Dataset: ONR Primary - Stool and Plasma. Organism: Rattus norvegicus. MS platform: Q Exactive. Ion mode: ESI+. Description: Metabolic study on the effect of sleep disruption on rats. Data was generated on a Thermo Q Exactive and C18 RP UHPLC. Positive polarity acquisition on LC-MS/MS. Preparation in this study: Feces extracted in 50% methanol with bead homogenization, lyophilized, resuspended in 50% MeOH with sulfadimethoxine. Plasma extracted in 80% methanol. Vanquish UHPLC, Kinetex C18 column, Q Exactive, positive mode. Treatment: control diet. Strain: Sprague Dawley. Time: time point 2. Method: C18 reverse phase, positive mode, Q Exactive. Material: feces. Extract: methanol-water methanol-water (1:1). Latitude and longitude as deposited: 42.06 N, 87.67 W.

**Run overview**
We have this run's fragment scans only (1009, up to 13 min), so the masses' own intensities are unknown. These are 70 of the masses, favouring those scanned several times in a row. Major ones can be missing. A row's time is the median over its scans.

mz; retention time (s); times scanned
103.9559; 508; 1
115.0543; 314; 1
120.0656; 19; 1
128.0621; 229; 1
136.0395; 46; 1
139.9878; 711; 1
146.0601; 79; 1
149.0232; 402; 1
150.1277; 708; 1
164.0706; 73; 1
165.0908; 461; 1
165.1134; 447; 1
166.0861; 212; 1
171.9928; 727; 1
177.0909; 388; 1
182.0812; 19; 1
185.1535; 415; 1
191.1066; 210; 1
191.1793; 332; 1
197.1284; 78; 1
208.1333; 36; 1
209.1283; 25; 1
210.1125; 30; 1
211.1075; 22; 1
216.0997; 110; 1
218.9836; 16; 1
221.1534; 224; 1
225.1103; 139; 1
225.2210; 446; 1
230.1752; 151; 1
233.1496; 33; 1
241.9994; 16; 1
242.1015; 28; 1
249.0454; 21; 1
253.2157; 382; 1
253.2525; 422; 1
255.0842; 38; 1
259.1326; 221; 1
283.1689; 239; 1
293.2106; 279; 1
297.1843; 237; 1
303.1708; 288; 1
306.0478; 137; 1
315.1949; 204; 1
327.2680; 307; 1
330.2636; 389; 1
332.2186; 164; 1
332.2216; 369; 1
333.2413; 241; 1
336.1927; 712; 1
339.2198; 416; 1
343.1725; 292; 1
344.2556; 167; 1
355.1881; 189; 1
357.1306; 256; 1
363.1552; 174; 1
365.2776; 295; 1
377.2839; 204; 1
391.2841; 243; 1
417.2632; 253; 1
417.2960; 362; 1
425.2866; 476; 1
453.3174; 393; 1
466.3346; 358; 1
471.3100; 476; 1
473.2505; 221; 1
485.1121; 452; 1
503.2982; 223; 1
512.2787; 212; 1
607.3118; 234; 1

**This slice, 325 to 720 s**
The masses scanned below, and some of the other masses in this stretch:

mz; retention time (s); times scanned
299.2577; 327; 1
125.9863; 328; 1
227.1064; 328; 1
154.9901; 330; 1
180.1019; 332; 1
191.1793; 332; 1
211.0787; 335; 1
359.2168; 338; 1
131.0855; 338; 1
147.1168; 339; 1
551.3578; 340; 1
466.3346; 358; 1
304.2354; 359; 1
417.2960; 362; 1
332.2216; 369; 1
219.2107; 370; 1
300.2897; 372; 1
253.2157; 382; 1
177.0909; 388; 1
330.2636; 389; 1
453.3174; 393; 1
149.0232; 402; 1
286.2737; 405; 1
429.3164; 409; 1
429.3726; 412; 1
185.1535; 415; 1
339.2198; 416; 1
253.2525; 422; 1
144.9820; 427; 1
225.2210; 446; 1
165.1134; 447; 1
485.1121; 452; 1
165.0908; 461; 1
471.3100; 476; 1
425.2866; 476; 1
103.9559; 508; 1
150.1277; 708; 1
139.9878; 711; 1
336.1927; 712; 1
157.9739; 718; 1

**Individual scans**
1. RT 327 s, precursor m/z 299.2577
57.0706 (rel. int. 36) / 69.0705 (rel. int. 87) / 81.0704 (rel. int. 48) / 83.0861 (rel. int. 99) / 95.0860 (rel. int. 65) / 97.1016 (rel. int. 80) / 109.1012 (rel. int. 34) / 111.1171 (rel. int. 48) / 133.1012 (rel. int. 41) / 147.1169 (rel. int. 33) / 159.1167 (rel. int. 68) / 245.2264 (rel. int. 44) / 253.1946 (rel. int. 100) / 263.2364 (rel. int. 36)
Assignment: The ion is C18H35O3+. (p = 1.00).
Assigned peaks:
m/z 263.2364 C18H31O+
m/z 245.2264 C18H29+
m/z 159.1167 C12H15+
m/z 147.1169 C11H15+
m/z 133.1012 C10H13+
m/z 111.1171 C8H15+
m/z 109.1012 C8H13+
m/z 97.1016 C7H13+
m/z 95.0860 C7H11+
m/z 83.0861 C6H11+
m/z 81.0704 C6H9+
m/z 69.0705 C5H9+
m/z 57.0706 C4H9+

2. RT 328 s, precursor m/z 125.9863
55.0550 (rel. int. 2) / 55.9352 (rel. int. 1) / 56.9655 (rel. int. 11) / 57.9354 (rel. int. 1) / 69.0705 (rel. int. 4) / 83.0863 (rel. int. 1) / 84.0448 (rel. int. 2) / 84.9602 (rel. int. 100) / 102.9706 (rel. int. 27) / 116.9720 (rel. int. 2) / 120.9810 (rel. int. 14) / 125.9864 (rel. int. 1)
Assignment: Probably not a sample metabolite as such: calcium adduct ion, CaC3H4NO2+. (p = 0.65)

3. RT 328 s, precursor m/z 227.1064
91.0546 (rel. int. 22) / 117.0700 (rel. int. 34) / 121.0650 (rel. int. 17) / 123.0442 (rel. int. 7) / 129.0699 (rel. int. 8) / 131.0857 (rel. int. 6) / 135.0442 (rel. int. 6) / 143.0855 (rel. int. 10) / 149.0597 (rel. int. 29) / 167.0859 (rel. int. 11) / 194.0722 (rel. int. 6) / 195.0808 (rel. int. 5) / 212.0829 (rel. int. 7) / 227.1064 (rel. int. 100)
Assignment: Tentatively Pinosylvin methyl ether, COc1cc(O)cc(C=Cc2ccccc2)c1 (C15H14O2, [M+H]+). (p = 0.65). Likely class: Stilbenes.
Assigned peaks:
m/z 227.1064 C15H15O2+ precursor
m/z 212.0829 C14H12O2+•
m/z 195.0808 C14H11O+
m/z 194.0722 C14H10O+•
m/z 167.0859 C13H11+
m/z 149.0597 C9H9O2+
m/z 143.0855 C11H11+
m/z 135.0442 C8H7O2+
m/z 131.0857 C10H11+
m/z 129.0699 C10H9+
m/z 123.0442 C7H7O2+
m/z 121.0650 C8H9O+
m/z 117.0700 C9H9+
m/z 91.0546 C7H7+
Possible structures for C15H14O2 [M+H]+ (probability):
Pinosylvin methyl ether, COc1cc(O)cc(C=Cc2ccccc2)c1 0.65
C=C1C(OC)=CC(=O)C1C=Cc1ccccc1 0.04
5-methoxy-2-[(E)-2-phenylethenyl]phenol, COc1ccc(C=Cc2ccccc2)c(O)c1 0.03
other 0.28

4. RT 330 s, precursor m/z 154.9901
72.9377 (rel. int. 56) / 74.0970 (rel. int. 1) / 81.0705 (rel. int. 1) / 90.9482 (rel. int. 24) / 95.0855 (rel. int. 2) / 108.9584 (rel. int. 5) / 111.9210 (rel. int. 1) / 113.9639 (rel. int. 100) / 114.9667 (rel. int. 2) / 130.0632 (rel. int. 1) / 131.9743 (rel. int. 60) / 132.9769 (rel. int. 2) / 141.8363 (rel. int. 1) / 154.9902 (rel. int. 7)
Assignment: Reads as inorganic or metal-containing ion. (p = 0.80)

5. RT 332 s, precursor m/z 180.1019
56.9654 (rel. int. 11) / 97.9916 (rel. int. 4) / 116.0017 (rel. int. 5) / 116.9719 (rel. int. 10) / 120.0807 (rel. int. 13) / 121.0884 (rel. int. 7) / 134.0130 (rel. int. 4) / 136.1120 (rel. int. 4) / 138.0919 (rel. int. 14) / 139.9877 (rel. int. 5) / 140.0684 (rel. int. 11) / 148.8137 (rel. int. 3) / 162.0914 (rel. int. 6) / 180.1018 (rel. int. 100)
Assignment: The ion is C10H14NO2+.

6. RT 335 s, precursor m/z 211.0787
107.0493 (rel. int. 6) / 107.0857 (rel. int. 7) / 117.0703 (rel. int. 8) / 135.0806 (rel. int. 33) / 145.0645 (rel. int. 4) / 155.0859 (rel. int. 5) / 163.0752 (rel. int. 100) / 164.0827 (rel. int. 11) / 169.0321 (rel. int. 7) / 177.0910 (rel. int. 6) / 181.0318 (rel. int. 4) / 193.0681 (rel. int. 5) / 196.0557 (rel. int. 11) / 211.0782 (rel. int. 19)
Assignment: Ion C11H15O2S+, likely [M+H]+ of C11H14O2S; structure open. (p = 0.80).
Assigned peaks:
m/z 211.0782 C11H15O2S+ precursor
m/z 196.0557 C10H12O2S+•
m/z 193.0681 C11H13OS+
m/z 181.0318 C9H9O2S+
m/z 177.0910 C11H13O2+
m/z 169.0321 C8H9O2S+
m/z 164.0827 C10H12O2+•
m/z 163.0752 C10H11O2+
m/z 145.0645 C10H9O+
m/z 135.0806 C9H11O+
m/z 117.0703 C9H9+
m/z 107.0857 C8H11+
m/z 107.0493 C7H7O+

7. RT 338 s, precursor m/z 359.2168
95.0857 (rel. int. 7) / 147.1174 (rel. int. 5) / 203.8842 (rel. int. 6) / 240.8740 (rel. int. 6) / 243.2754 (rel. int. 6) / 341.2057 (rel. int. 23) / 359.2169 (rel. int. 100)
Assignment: Tentative composition C17H31N2O6+. This scan alone may not settle the call.

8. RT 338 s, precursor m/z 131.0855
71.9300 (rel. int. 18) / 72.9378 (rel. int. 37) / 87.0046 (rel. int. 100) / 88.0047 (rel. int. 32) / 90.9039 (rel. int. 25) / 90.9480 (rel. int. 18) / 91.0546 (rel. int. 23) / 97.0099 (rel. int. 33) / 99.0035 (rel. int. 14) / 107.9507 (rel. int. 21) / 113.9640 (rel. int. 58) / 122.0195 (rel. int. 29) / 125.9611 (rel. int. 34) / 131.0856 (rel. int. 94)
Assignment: By mass alone: 91.0546 C7H7+. Possible markers: 91.0546 (benzyl or tropylium). No formula scored well. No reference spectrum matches.

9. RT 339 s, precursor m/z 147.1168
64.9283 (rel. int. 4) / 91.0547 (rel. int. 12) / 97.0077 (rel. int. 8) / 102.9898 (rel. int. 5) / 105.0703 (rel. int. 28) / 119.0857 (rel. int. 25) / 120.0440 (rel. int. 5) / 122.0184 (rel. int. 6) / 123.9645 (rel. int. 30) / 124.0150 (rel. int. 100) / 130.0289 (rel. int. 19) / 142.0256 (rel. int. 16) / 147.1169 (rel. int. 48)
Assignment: The ion is C11H15+. This scan alone may not settle the call. Much of the strong signal is not assigned to this ion.

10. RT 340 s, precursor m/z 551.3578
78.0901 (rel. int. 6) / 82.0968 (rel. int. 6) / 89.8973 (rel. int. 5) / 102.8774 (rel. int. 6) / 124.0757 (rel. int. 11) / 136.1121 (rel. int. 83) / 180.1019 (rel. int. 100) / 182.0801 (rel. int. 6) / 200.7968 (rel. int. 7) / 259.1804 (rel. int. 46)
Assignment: By mass alone: 136.1121 C9H14N+, 124.0757 C7H10NO+. No formula scored well. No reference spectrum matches.

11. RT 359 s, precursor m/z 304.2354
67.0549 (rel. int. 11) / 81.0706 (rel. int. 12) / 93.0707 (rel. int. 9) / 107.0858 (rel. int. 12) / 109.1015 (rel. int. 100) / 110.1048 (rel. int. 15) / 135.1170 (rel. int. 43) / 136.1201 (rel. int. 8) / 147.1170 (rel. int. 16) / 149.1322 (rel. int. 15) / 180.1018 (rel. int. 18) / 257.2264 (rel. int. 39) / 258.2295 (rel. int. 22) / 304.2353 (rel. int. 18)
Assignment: Losses from the precursor: CH2O2 to 258.2295. By mass alone: 149.1322 C11H17+, 135.1170 C10H15+, 109.1015 C8H13+, 107.0858 C8H11+. No formula scored well. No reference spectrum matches.

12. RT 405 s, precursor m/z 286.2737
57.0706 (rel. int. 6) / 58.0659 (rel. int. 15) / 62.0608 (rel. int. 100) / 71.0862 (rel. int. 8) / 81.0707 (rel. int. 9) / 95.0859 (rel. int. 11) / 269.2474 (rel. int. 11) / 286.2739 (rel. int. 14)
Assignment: [M+H]+ of C17H35NO2; a weak lead is Pentadecanoyl Ethanolamide, CCCCCCCCCCCCCCC(=O)NCCO or something close to it. (p = 0.55).
Assigned peaks:
m/z 286.2739 C17H36NO2+ precursor
m/z 269.2474 C17H33O2+
m/z 95.0859 C7H11+
m/z 81.0707 C6H9+
m/z 71.0862 C5H11+
m/z 62.0608 C2H8NO+
m/z 58.0659 C3H8N+
m/z 57.0706 C4H9+

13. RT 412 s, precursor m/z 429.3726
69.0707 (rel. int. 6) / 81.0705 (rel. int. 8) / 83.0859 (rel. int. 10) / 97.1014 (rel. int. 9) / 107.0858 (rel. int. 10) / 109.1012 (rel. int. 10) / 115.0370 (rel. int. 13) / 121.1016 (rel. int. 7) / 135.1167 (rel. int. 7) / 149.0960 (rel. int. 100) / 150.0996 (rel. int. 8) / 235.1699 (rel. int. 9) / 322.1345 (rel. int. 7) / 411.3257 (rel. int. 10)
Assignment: Tentative composition C29H49O2+. (p = 0.80).
Assigned peaks:
m/z 235.1699 C15H23O2+
m/z 149.0960 C10H13O+
m/z 135.1167 C10H15+
m/z 121.1016 C9H13+
m/z 109.1012 C8H13+
m/z 107.0858 C8H11+
m/z 97.1014 C7H13+
m/z 83.0859 C6H11+
m/z 81.0705 C6H9+
m/z 69.0707 C5H9+

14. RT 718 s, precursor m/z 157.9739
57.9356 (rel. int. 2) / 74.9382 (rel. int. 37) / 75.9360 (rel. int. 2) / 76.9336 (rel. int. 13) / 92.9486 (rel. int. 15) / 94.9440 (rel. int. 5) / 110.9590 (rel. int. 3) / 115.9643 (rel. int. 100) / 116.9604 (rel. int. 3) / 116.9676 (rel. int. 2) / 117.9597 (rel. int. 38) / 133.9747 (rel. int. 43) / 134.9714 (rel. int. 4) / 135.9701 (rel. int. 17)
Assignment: Reads as inorganic or metal-containing ion. (p = 0.80)

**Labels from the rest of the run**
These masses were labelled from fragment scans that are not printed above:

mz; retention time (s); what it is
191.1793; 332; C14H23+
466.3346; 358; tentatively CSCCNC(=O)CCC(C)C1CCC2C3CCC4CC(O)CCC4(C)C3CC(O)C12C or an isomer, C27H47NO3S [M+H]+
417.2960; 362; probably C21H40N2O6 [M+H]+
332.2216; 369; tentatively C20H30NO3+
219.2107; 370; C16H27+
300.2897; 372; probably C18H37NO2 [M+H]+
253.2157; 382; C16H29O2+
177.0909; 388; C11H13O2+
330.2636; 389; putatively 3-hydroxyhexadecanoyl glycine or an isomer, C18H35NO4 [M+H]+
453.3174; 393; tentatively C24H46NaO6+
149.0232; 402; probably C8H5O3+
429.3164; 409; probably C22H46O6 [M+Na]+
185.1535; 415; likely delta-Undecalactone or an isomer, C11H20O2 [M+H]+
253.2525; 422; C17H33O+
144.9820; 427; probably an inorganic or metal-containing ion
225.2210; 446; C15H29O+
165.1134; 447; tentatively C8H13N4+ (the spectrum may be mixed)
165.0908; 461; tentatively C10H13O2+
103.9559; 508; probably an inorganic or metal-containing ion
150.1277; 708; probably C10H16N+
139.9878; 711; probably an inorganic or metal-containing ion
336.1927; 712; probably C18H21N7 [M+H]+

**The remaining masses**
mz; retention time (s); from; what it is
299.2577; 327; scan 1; C18H35O3+
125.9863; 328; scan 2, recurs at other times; probably a calcium adduct ion (perhaps background, or a peak's tail)
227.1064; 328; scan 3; tentatively Pinosylvin methyl ether, C15H14O2 [M+H]+
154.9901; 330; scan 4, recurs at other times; probably an inorganic or metal-containing ion (perhaps background, or a peak's tail)
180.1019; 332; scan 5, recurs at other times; probably C10H14NO2+ (perhaps background, or a peak's tail)
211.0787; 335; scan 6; probably C11H14O2S [M+H]+
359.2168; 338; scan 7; tentatively C17H31N2O6+
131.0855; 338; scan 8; no label
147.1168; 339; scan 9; probably C11H15+ (the spectrum may be mixed)
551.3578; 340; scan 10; no label
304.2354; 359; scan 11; no label
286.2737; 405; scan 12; tentatively Pentadecanoyl Ethanolamide or an isomer, C17H35NO2 [M+H]+
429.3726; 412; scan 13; tentatively C29H49O2+
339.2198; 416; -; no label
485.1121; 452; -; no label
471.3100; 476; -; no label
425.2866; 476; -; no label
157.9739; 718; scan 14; probably an inorganic or metal-containing ion